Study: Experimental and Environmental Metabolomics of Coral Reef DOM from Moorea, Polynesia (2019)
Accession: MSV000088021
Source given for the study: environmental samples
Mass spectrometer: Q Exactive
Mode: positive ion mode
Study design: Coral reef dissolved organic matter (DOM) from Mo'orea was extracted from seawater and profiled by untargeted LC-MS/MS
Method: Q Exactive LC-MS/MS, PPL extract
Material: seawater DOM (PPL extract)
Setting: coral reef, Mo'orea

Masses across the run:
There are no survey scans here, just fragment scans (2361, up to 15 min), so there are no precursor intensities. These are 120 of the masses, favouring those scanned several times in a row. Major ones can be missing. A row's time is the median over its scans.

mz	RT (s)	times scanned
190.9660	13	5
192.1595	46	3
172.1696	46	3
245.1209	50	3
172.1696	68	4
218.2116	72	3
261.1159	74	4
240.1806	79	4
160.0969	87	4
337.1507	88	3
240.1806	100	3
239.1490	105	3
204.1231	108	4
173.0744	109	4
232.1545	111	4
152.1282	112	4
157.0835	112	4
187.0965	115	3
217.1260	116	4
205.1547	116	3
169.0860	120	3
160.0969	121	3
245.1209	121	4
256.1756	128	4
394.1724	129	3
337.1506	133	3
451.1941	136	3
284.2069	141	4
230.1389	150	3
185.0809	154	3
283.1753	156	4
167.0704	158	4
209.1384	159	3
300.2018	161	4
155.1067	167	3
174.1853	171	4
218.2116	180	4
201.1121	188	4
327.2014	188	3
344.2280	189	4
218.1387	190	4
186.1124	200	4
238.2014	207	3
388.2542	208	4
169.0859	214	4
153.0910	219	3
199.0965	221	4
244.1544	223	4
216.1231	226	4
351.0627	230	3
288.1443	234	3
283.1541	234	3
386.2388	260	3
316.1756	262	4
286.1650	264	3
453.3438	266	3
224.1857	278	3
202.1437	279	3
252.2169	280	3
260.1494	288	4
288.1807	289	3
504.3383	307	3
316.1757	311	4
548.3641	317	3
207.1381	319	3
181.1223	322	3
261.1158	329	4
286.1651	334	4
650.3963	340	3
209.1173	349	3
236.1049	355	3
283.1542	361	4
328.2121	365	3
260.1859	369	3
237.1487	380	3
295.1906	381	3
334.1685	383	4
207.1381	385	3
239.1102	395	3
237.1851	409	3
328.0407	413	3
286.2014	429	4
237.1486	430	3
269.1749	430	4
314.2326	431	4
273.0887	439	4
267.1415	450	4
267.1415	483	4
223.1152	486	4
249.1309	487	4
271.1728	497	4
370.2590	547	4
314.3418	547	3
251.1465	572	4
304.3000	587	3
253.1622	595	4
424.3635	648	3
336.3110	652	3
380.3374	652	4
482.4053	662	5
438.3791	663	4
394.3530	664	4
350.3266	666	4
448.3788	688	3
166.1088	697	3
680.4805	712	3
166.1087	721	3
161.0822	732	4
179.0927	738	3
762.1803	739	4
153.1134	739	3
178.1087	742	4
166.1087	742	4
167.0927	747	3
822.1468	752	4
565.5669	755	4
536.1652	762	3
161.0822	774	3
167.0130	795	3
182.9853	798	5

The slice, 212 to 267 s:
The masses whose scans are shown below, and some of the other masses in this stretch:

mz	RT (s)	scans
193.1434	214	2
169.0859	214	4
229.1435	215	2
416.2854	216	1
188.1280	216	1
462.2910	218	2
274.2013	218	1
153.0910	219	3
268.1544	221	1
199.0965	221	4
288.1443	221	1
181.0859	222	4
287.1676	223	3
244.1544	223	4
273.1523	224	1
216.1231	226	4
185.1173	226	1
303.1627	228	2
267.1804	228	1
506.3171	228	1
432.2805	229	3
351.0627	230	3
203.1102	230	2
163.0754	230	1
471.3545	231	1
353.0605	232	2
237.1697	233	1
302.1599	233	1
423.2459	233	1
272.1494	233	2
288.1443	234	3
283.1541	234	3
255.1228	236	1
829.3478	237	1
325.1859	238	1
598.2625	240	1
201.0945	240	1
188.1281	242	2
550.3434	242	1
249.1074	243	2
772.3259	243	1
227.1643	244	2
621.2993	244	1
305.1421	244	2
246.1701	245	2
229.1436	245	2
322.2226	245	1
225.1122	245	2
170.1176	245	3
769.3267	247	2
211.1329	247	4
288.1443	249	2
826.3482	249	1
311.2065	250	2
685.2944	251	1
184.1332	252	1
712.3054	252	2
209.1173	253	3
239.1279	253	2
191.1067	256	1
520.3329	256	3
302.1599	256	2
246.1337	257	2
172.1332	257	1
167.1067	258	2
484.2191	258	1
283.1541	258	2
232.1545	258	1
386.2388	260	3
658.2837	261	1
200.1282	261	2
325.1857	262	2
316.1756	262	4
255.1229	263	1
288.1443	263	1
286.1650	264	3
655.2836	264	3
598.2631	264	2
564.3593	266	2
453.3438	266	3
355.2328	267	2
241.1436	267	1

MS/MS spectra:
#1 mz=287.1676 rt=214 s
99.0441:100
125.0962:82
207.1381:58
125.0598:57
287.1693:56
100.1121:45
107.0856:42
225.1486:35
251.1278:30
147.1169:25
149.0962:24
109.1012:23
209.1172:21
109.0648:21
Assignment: By mass alone: 125.0962 C8H13O+, 125.0598 C7H9O2+, 109.1012 C8H13+, 109.0648 C7H9O+, 107.0856 C8H11+, 100.1121 C6H14N+, 99.0441 C5H7O2+.

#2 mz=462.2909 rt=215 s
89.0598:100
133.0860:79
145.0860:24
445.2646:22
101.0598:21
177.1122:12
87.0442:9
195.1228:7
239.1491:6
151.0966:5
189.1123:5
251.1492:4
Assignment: C19H44NO11+; most likely C19H40O11 as [M+NH4]+. No structure assigned.
Peaks:
87.0442: C4H7O2+
89.0598: C4H9O2+
101.0598: C5H9O2+
133.0860: C6H13O3+
145.0860: C7H13O3+
151.0966: C6H15O4+
177.1122: C8H17O4+
189.1123: C9H17O4+
195.1228: C8H19O5+
239.1491: C10H23O6+
251.1492: C11H23O6+
445.2646: C19H41O11+

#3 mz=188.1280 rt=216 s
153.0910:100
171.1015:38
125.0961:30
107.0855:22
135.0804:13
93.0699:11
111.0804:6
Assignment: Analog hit: gamma-Octanolactone | CCCCC1CCC(=O)O1 | [M+NH4]+ | delta +27.9949 | +CO. That gives C9H14O3 ([M+NH4]+). The scaffold is a hypothesis.
Peaks:
107.0855: C8H11+
111.0804: C7H11O+
125.0961: C8H13O+
135.0804: C9H11O+
153.0910: C9H13O2+
171.1015: C9H15O3+

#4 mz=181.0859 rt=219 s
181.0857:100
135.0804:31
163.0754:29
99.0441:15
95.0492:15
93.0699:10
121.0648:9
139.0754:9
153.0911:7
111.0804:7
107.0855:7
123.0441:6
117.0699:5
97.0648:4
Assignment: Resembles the [M+H-H2O]+ spectrum of 3,4-dihydroxyphenylglycol (OCC(O)c1ccc(O)c(O)c1, m/z 153.0546); the precursor differs by +C2H4. That gives C10H13O3+. The link is tentative.
Peaks:
93.0699: C7H9+
95.0492: C6H7O+
97.0648: C6H9O+
107.0855: C8H11+
111.0804: C7H11O+
121.0648: C8H9O+
123.0441: C7H7O2+
135.0804: C9H11O+
139.0754: C8H11O2+
153.0911: C9H13O2+
163.0754: C10H11O2+
181.0857: C10H13O3+ precursor

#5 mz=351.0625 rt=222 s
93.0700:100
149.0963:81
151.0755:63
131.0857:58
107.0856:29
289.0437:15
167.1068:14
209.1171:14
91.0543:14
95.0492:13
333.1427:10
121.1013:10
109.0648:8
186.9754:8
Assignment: Candidate ion formulas, none certain: C16H16O7P+ 0.62. Top candidate: [M+H]+ of C16H15O7P. Under C16H16O7P+: assigned product ions: 151.0755 C9H11O2+, 149.0963 C10H13O+, 131.0857 C10H11+, 109.0648 C7H9O+, 107.0856 C8H11+, 95.0492 C6H7O+, 93.0700 C7H9+, 91.0543 C7H7+.

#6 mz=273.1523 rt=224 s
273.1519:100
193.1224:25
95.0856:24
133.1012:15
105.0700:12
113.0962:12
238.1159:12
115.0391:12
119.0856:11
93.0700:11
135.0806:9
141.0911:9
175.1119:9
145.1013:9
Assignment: Formula only (level 4): ion C14H25O3S+; adduct uncertain.
Peaks:
93.0700: C7H9+
95.0856: C7H11+
105.0700: C8H9+
113.0962: C7H13O+
115.0391: C5H7O3+
119.0856: C9H11+
133.1012: C10H13+
135.0806: C9H11O+
141.0911: C8H13O2+
145.1013: C11H13+
175.1119: C12H15O+
193.1224: C12H17O2+
273.1519: C14H25O3S+ precursor

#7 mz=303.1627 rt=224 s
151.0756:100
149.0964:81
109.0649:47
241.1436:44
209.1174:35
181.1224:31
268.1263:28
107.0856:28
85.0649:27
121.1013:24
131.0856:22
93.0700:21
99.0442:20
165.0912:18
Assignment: C15H27O4S+ fits the precursor's mass; [M+H]+ of C15H26O4S. Structure not assigned.
Peaks:
85.0649: C5H9O+
93.0700: C7H9+
99.0442: C5H7O2+
107.0856: C8H11+
109.0649: C7H9O+
121.1013: C9H13+
131.0856: C10H11+
149.0964: C10H13O+
151.0756: C9H11O2+
165.0912: C10H13O2+
181.1224: C11H17O2+
209.1174: C12H17O3+
241.1436: C13H21O4+

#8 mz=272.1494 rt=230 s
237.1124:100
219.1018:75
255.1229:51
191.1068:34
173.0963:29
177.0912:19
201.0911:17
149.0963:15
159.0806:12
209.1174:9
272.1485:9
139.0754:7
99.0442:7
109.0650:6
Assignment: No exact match. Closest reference: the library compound, C=C1C(=O)OC2C1CCC(C)C1(CCC(=O)O1)C2(C)O ([M+NH4]+ 298.1649), shifted by -26.0157 (-C2H2). Ion C13H22NO5+, neutral C13H18O5. The scaffold is a hypothesis.
Peaks:
99.0442: C5H7O2+
139.0754: C8H11O2+
149.0963: C10H13O+
159.0806: C11H11O+
173.0963: C12H13O+
177.0912: C11H13O2+
191.1068: C12H15O2+
201.0911: C13H13O2+
209.1174: C12H17O3+
219.1018: C13H15O3+
237.1124: C13H17O4+
255.1229: C13H19O5+
272.1485: C13H22NO5+ precursor

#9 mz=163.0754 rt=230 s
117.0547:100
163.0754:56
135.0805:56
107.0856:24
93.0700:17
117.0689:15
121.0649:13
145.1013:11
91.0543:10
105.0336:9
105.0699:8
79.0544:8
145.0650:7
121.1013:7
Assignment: Ion formula C10H11O2+; adduct and structure open.

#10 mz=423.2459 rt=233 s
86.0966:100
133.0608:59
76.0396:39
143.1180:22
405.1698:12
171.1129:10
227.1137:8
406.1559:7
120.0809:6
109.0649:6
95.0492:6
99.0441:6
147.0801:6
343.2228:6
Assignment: By mass alone: 171.1129 C8H15N2O2+, 147.0801 C10H11O+, 143.1180 C7H15N2O+, 120.0809 C8H10N+, 109.0649 C7H9O+, 99.0441 C5H7O2+, 95.0492 C6H7O+, 86.0966 C5H12N+, 76.0396 C2H6NO2+. Commonly read as 86.0966 (leucine or isoleucine immonium), though other structures fit.

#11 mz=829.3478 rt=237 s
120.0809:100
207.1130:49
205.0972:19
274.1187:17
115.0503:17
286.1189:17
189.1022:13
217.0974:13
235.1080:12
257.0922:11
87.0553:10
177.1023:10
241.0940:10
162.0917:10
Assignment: By mass alone: 120.0809 C8H10N+, 115.0503 C4H7N2O2+, 87.0553 C3H7N2O+. Commonly read as 120.0809 (phenylalanine immonium), though other structures fit.

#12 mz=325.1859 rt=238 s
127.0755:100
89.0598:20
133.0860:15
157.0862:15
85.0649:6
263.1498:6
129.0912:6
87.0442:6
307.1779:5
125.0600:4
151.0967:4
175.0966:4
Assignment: C14H29O8+; most likely C14H28O8 as [M+H]+. No structure assigned.
Peaks:
85.0649: C5H9O+
87.0442: C4H7O2+
89.0598: C4H9O2+
125.0600: C7H9O2+
127.0755: C7H11O2+
129.0912: C7H13O2+
133.0860: C6H13O3+
151.0967: C6H15O4+
157.0862: C8H13O3+
175.0966: C8H15O4+
263.1498: C12H23O6+

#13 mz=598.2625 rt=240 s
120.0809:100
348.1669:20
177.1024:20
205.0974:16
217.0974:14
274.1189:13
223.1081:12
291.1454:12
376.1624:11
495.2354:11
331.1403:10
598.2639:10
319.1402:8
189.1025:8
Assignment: C28H36N7O8+; most likely C28H35N7O8 as [M+H]+. No structure assigned.
Peaks:
120.0809: C8H10N+
177.1024: C10H13N2O+
189.1025: C11H13N2O+
205.0974: C11H13N2O2+
217.0974: C12H13N2O2+
223.1081: C11H15N2O3+
274.1189: C14H16N3O3+
291.1454: C14H19N4O3+
319.1402: C15H19N4O4+
331.1403: C16H19N4O4+
348.1669: C16H22N5O4+
376.1624: C17H22N5O5+
495.2354: C25H31N6O5+
598.2639: C28H36N7O8+ precursor

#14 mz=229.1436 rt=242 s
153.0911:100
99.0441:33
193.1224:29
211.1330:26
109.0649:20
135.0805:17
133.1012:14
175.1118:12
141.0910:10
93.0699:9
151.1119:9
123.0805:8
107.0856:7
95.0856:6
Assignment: Level 3: related to the [M+H]+ ion of Alyxialactone, CC1C(O)CC2C(CO)C(=O)OCC12, with +C2H4 (+28.0313 Da). Formula C12H20O4, [M+H]+. The scaffold is a hypothesis.
Peaks:
93.0699: C7H9+
95.0856: C7H11+
107.0856: C8H11+
109.0649: C7H9O+
123.0805: C8H11O+
133.1012: C10H13+
135.0805: C9H11O+
151.1119: C10H15O+
153.0911: C9H13O2+
175.1118: C12H15O+
193.1224: C12H17O2+
211.1330: C12H19O3+

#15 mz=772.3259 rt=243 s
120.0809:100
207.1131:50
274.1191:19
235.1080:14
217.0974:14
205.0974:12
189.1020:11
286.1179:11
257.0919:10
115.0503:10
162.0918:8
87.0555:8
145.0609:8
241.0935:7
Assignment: By mass alone: 145.0609 C5H9N2O3+, 120.0809 C8H10N+, 115.0503 C4H7N2O2+, 87.0555 C3H7N2O+. Commonly read as 120.0809 (phenylalanine immonium), though other structures fit.

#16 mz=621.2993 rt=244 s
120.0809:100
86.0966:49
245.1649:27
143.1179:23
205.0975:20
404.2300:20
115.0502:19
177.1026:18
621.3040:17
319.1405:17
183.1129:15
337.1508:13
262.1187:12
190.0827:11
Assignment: By mass alone: 143.1179 C7H15N2O+, 120.0809 C8H10N+, 115.0502 C4H7N2O2+, 86.0966 C5H12N+. Commonly read as 120.0809 (phenylalanine immonium), 86.0966 (leucine or isoleucine immonium), though other structures fit.

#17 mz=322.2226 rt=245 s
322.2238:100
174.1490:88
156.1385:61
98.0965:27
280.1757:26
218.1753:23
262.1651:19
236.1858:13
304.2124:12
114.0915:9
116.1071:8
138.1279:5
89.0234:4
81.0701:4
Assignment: Ion formula C15H32NO6+; adduct and structure open. Likely class: Carboxylic acids and derivatives.
Peaks:
81.0701: C6H9+
89.0234: C3H5O3+
98.0965: C6H12N+
114.0915: C6H12NO+
116.1071: C6H14NO+
138.1279: C9H16N+
156.1385: C9H18NO+
174.1490: C9H20NO2+
218.1753: C11H24NO3+
236.1858: C11H26NO4+
262.1651: C12H24NO5+
280.1757: C12H26NO6+
304.2124: C15H30NO5+
322.2238: C15H32NO6+ precursor

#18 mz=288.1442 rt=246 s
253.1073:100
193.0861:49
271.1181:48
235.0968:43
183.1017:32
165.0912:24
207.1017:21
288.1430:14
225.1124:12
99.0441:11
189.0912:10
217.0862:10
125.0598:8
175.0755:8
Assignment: Ion formula C13H22NO6+; adduct and structure open.
Peaks:
99.0441: C5H7O2+
125.0598: C7H9O2+
165.0912: C10H13O2+
175.0755: C11H11O2+
183.1017: C10H15O3+
189.0912: C12H13O2+
193.0861: C11H13O3+
207.1017: C12H15O3+
217.0862: C13H13O3+
225.1124: C12H17O4+
235.0968: C13H15O4+
253.1073: C13H17O5+
271.1181: C13H19O6+
288.1430: C13H22NO6+ precursor

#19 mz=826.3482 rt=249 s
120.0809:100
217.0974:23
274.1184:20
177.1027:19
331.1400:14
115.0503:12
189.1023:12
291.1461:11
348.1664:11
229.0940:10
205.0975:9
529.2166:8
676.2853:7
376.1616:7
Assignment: By mass alone: 120.0809 C8H10N+, 115.0503 C4H7N2O2+. Commonly read as 120.0809 (phenylalanine immonium), though other structures fit.

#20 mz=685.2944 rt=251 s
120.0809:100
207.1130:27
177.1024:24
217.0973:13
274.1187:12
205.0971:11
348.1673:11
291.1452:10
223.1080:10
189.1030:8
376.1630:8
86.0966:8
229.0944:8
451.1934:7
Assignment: C31H41N8O10+; most likely C31H40N8O10 as [M+H]+. No structure assigned. Likely class: Polypeptides.
Peaks:
86.0966: C5H12N+
120.0809: C8H10N+
177.1024: C10H13N2O+
189.1030: C11H13N2O+
205.0971: C11H13N2O2+
207.1130: C11H15N2O2+
217.0973: C12H13N2O2+
223.1080: C11H15N2O3+
229.0944: C9H9N8+
274.1187: C14H16N3O3+
291.1452: C14H19N4O3+
348.1673: C16H22N5O4+
451.1934: C19H27N6O7+

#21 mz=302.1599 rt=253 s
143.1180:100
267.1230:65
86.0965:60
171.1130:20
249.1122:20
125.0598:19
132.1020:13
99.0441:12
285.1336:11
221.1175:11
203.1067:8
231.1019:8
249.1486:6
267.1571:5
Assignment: Ion formula probably C14H24NO6+.
Peaks:
86.0965: C5H12N+
99.0441: C5H7O2+
125.0598: C7H9O2+
132.1020: C6H14NO2+
203.1067: C13H15O2+
221.1175: C13H17O3+
231.1019: C14H15O3+
249.1122: C14H17O4+
267.1230: C14H19O5+
285.1336: C14H21O6+

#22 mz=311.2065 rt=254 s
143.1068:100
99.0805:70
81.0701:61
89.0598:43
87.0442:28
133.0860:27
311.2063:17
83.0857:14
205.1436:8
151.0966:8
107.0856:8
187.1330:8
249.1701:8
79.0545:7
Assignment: C14H31O7+; most likely C14H30O7 as [M+H]+. No structure assigned.
Peaks:
79.0545: C6H7+
81.0701: C6H9+
83.0857: C6H11+
87.0442: C4H7O2+
89.0598: C4H9O2+
99.0805: C6H11O+
107.0856: C8H11+
133.0860: C6H13O3+
143.1068: C8H15O2+
151.0966: C6H15O4+
205.1436: C10H21O4+
249.1701: C12H25O5+
311.2063: C14H31O7+ precursor

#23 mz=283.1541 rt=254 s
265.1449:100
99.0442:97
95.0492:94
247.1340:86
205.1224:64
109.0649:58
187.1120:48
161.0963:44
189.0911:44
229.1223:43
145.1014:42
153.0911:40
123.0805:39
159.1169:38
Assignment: C15H23O5+; most likely C15H22O5 as [M+H]+. No structure assigned.
Peaks:
95.0492: C6H7O+
99.0442: C5H7O2+
109.0649: C7H9O+
123.0805: C8H11O+
145.1014: C11H13+
153.0911: C9H13O2+
159.1169: C12H15+
161.0963: C11H13O+
187.1120: C13H15O+
189.0911: C12H13O2+
205.1224: C13H17O2+
229.1223: C15H17O2+
247.1340: C15H19O3+
Candidates for C15H22O5 [M+H]+, with the chance of each:
artemisinin, CC1CCC2C(C)C(=O)OC3OC4(C)CCC1C32OO4 0.24
CCC1C(=O)OC2OC3(C)CCC4CCCC1C42OO3 0.07
CC1COC2OC3(C)CCC4C(C)C(=O)CC1C24OO3 0.06
CC1CCC2CC(=O)OC3(C)OC4(C)CCC1C23OO4 0.06
CC12CC3OC4CCC(=O)OC4CC3OC1CCCO2 0.05
other 0.52

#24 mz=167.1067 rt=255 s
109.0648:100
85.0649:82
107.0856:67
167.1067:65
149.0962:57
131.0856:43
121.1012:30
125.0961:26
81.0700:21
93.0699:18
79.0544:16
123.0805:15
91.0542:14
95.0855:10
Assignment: Ion formula C10H15O2+; adduct and structure open.
Peaks:
79.0544: C6H7+
81.0700: C6H9+
85.0649: C5H9O+
91.0542: C7H7+
93.0699: C7H9+
95.0855: C7H11+
107.0856: C8H11+
109.0648: C7H9O+
121.1012: C9H13+
123.0805: C8H11O+
125.0961: C8H13O+
131.0856: C10H11+
149.0962: C10H13O+
167.1067: C10H15O2+ precursor

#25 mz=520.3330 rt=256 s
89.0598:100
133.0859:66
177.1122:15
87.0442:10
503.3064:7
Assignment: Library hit: undecaethylene glycol; C22H46O12; [M+NH4]+; OCCOCCOCCOCCOCCOCCOCCOCCOCCOCCOCCO.
Peaks:
87.0442: C4H7O2+
89.0598: C4H9O2+ from *CCOCCO
133.0859: C6H13O3+ from *CCOCCOCCO
177.1122: C8H17O4+ from *CCOCCOCCOCCO
503.3064: C22H47O12+

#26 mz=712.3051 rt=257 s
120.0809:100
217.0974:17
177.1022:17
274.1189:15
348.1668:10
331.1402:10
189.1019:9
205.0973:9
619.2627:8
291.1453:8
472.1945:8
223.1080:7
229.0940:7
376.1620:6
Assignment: C32H42N9O10+; most likely C32H41N9O10 as [M+H]+. No structure assigned.
Peaks:
120.0809: C8H10N+
177.1022: C10H13N2O+
189.1019: C11H13N2O+
205.0973: C11H13N2O2+
217.0974: C12H13N2O2+
223.1080: C11H15N2O3+
274.1189: C14H16N3O3+
291.1453: C14H19N4O3+
331.1402: C16H19N4O4+
348.1668: C16H22N5O4+
472.1945: C21H26N7O6+
619.2627: C30H35N8O7+

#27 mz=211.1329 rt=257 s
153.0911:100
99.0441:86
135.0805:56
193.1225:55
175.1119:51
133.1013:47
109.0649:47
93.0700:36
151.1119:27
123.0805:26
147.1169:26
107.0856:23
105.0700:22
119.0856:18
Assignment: C12H19O3+; most likely C12H18O3 as [M+H]+. No structure assigned.
Peaks:
93.0700: C7H9+
99.0441: C5H7O2+
105.0700: C8H9+
107.0856: C8H11+
109.0649: C7H9O+
119.0856: C9H11+
123.0805: C8H11O+
133.1013: C10H13+
135.0805: C9H11O+
147.1169: C11H15+
151.1119: C10H15O+
153.0911: C9H13O2+
175.1119: C12H15O+
193.1225: C12H17O2+

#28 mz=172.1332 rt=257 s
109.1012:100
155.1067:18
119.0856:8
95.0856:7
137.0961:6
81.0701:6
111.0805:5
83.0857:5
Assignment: C9H18NO2+; most likely C9H14O2 as [M+NH4]+. No structure assigned.
Peaks:
81.0701: C6H9+
83.0857: C6H11+
95.0856: C7H11+
109.1012: C8H13+
111.0805: C7H11O+
119.0856: C9H11+
137.0961: C9H13O+
155.1067: C9H15O2+

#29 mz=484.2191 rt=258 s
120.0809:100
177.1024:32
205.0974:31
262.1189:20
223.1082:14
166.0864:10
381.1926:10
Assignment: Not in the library, but it fragments like PheGlyGlyPhe (NC(Cc1ccccc1)C(=O)NCC(=O)NCC(=O)NC(Cc1ccccc1)C(=O)O) offset by +57.0215 = +C2H3NO. Likely C24H29N5O6, observed as [M+H]+. The link is tentative.
Peaks:
120.0809: C8H10N+
166.0864: C9H12NO2+
177.1024: C10H13N2O+
205.0974: C11H13N2O2+
223.1082: C11H15N2O3+
262.1189: C13H16N3O3+
381.1926: C21H25N4O3+

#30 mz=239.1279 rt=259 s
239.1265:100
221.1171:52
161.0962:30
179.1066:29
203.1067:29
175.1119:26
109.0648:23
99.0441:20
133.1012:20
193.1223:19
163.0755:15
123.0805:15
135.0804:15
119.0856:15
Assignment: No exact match. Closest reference: artemisinin, CC1CCC2C(C)C(=O)OC3OC4(C)CCC1C32OO4 ([M+H-H2O]+ 265.1434), shifted by -26.0157 (-C2H2). That gives C13H19O4+. The scaffold is a hypothesis.
Peaks:
99.0441: C5H7O2+
109.0648: C7H9O+
119.0856: C9H11+
123.0805: C8H11O+
133.1012: C10H13+
135.0804: C9H11O+
161.0962: C11H13O+
163.0755: C10H11O2+
175.1119: C12H15O+
179.1066: C11H15O2+
193.1223: C12H17O2+
203.1067: C13H15O2+
221.1171: C13H17O3+
239.1265: C13H19O4+ precursor

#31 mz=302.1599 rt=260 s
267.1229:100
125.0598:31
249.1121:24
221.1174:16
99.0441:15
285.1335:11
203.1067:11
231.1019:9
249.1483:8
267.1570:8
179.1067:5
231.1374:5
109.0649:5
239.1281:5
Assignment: C14H24NO6+; most likely C14H20O6 as [M+NH4]+. No structure assigned.
Peaks:
99.0441: C5H7O2+
109.0649: C7H9O+
125.0598: C7H9O2+
179.1067: C11H15O2+
203.1067: C13H15O2+
221.1174: C13H17O3+
231.1019: C14H15O3+
239.1281: C13H19O4+
249.1121: C14H17O4+
267.1229: C14H19O5+
285.1335: C14H21O6+

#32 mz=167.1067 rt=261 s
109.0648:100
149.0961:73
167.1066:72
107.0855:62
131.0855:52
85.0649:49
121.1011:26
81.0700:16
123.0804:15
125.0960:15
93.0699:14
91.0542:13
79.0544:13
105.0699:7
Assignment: Ion formula C10H15O2+; adduct and structure open.
Peaks:
79.0544: C6H7+
81.0700: C6H9+
85.0649: C5H9O+
91.0542: C7H7+
93.0699: C7H9+
105.0699: C8H9+
107.0855: C8H11+
109.0648: C7H9O+
121.1011: C9H13+
123.0804: C8H11O+
125.0960: C8H13O+
131.0855: C10H11+
149.0961: C10H13O+
167.1066: C10H15O2+ precursor

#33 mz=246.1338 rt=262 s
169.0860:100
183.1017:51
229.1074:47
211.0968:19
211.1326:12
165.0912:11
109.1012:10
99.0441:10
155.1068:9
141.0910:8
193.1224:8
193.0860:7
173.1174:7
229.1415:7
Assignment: Ion formula C11H20NO5+; adduct and structure open.
Peaks:
99.0441: C5H7O2+
109.1012: C8H13+
141.0910: C8H13O2+
155.1068: C9H15O2+
165.0912: C10H13O2+
169.0860: C9H13O3+
173.1174: C9H17O3+
183.1017: C10H15O3+
193.0860: C11H13O3+
211.0968: C11H15O4+
229.1074: C11H17O5+

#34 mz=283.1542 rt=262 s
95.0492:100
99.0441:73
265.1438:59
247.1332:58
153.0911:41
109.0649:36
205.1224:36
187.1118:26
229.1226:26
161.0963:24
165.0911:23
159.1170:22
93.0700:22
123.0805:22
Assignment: Ion formula C15H23O5+; adduct and structure open.
Peaks:
93.0700: C7H9+
95.0492: C6H7O+
99.0441: C5H7O2+
109.0649: C7H9O+
123.0805: C8H11O+
153.0911: C9H13O2+
159.1170: C12H15+
161.0963: C11H13O+
165.0911: C10H13O2+
187.1118: C13H15O+
205.1224: C13H17O2+
229.1226: C15H17O2+
247.1332: C15H19O3+
265.1438: C15H21O4+

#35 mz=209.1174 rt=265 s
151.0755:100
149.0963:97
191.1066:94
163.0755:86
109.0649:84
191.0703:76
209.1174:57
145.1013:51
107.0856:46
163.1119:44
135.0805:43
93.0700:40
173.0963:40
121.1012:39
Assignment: Ion formula C12H17O3+; adduct and structure open.
Peaks:
93.0700: C7H9+
107.0856: C8H11+
109.0649: C7H9O+
121.1012: C9H13+
135.0805: C9H11O+
145.1013: C11H13+
149.0963: C10H13O+
151.0755: C9H11O2+
163.0755: C10H11O2+
163.1119: C11H15O+
173.0963: C12H13O+
191.1066: C12H15O2+
209.1174: C12H17O3+ precursor

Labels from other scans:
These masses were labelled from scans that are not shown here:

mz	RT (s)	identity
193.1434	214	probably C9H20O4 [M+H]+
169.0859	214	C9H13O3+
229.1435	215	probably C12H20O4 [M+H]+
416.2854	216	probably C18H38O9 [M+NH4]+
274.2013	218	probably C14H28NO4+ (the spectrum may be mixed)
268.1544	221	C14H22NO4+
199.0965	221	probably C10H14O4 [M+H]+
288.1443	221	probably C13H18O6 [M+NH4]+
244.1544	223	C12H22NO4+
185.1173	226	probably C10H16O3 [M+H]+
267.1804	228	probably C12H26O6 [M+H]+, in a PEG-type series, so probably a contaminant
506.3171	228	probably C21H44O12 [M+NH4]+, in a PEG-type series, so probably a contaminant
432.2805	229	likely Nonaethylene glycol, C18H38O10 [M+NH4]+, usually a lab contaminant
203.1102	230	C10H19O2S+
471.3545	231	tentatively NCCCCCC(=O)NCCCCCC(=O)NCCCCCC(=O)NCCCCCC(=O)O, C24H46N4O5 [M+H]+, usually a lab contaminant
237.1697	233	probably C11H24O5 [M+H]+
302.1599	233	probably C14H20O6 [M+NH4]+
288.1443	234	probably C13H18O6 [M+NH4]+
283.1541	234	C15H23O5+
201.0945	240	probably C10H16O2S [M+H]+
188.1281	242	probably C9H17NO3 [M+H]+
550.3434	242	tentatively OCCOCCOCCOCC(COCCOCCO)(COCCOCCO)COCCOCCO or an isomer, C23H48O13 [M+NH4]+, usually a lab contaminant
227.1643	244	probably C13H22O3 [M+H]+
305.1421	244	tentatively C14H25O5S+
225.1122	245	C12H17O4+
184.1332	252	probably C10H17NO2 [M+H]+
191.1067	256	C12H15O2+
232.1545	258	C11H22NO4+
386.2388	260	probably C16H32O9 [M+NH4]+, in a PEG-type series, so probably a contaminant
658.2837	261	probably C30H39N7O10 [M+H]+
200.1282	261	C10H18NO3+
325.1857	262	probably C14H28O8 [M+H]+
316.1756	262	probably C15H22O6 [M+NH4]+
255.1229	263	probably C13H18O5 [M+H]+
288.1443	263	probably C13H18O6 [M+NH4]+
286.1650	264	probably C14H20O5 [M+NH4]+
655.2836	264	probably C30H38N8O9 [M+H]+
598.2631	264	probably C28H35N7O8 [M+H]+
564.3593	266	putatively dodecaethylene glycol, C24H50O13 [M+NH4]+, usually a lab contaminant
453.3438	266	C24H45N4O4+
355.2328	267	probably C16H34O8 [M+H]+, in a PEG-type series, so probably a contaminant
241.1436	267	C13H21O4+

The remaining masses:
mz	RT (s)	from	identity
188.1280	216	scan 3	probably C9H14O3 [M+NH4]+
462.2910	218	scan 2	probably C19H40O11 [M+NH4]+, in a PEG-type series, so probably a contaminant
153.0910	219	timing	probably [M+H-H2O]+ of the molecule that gives 188.1280 (C9H14O3)
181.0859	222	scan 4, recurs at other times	C10H13O3+ (perhaps background, or a peak's tail)
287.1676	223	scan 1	unlabelled
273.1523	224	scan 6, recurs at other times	C14H25O3S+ (perhaps background, or a peak's tail)
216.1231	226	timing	probably [M+NH4]+ of the molecule that gives 199.0965 (C10H14O4)
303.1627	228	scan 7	probably C15H26O4S [M+H]+
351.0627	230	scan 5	unlabelled
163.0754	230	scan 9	probably C10H11O2+
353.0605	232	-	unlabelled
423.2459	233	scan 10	unlabelled
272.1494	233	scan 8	probably C13H18O5 [M+NH4]+
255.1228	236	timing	probably [M+H]+ of the molecule that gives 272.1494 (C13H18O5)
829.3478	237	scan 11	unlabelled
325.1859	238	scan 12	probably C14H28O8 [M+H]+
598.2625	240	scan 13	probably C28H35N7O8 [M+H]+
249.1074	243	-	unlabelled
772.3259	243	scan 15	unlabelled
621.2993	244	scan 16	unlabelled
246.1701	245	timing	probably [M+NH4]+ of the molecule that gives 229.1436 (C12H20O4)
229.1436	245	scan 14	probably C12H20O4 [M+H]+
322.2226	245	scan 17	C15H32NO6+
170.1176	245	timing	probably [M+H-H2O]+ of the molecule that gives 188.1281 (C9H17NO3)
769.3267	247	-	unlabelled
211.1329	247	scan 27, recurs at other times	probably C12H18O3 [M+H]+ (perhaps background, or a peak's tail)
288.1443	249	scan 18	C13H22NO6+
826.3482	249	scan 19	unlabelled
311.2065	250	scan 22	probably C14H30O7 [M+H]+, in a PEG-type series, so probably a contaminant
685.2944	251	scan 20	probably C31H40N8O10 [M+H]+
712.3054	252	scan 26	probably C32H41N9O10 [M+H]+
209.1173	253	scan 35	C12H17O3+
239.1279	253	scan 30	C13H19O4+
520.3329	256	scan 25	putatively undecaethylene glycol, C22H46O12 [M+NH4]+, usually a lab contaminant
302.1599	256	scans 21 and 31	probably C14H20O6 [M+NH4]+
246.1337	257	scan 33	C11H20NO5+
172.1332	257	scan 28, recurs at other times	probably C9H14O2 [M+NH4]+ (perhaps background, or a peak's tail)
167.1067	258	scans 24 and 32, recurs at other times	C10H15O2+ (perhaps background, or a peak's tail)
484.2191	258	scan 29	probably C24H29N5O6 [M+H]+
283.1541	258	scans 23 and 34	probably C15H22O5 [M+H]+

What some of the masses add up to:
- At 216 s, 2 masses probably come from one molecule, C9H14O3: 188.1280 [M+NH4]+ and 153.0910 [M+H-H2O]+.
- At 221 s, 2 masses probably come from one molecule, C10H14O4: 199.0965 [M+H]+ and 216.1231 [M+NH4]+.
- At 233 s, 2 masses probably come from one molecule, C13H18O5: 272.1494 [M+NH4]+ and 255.1228 [M+H]+.
- At 242 s, 2 masses probably come from one molecule, C9H17NO3: 188.1281 [M+H]+ and 170.1176 [M+H-H2O]+.
- At 245 s, 2 masses probably come from one molecule, C12H20O4: 229.1436 [M+H]+ and 246.1701 [M+NH4]+.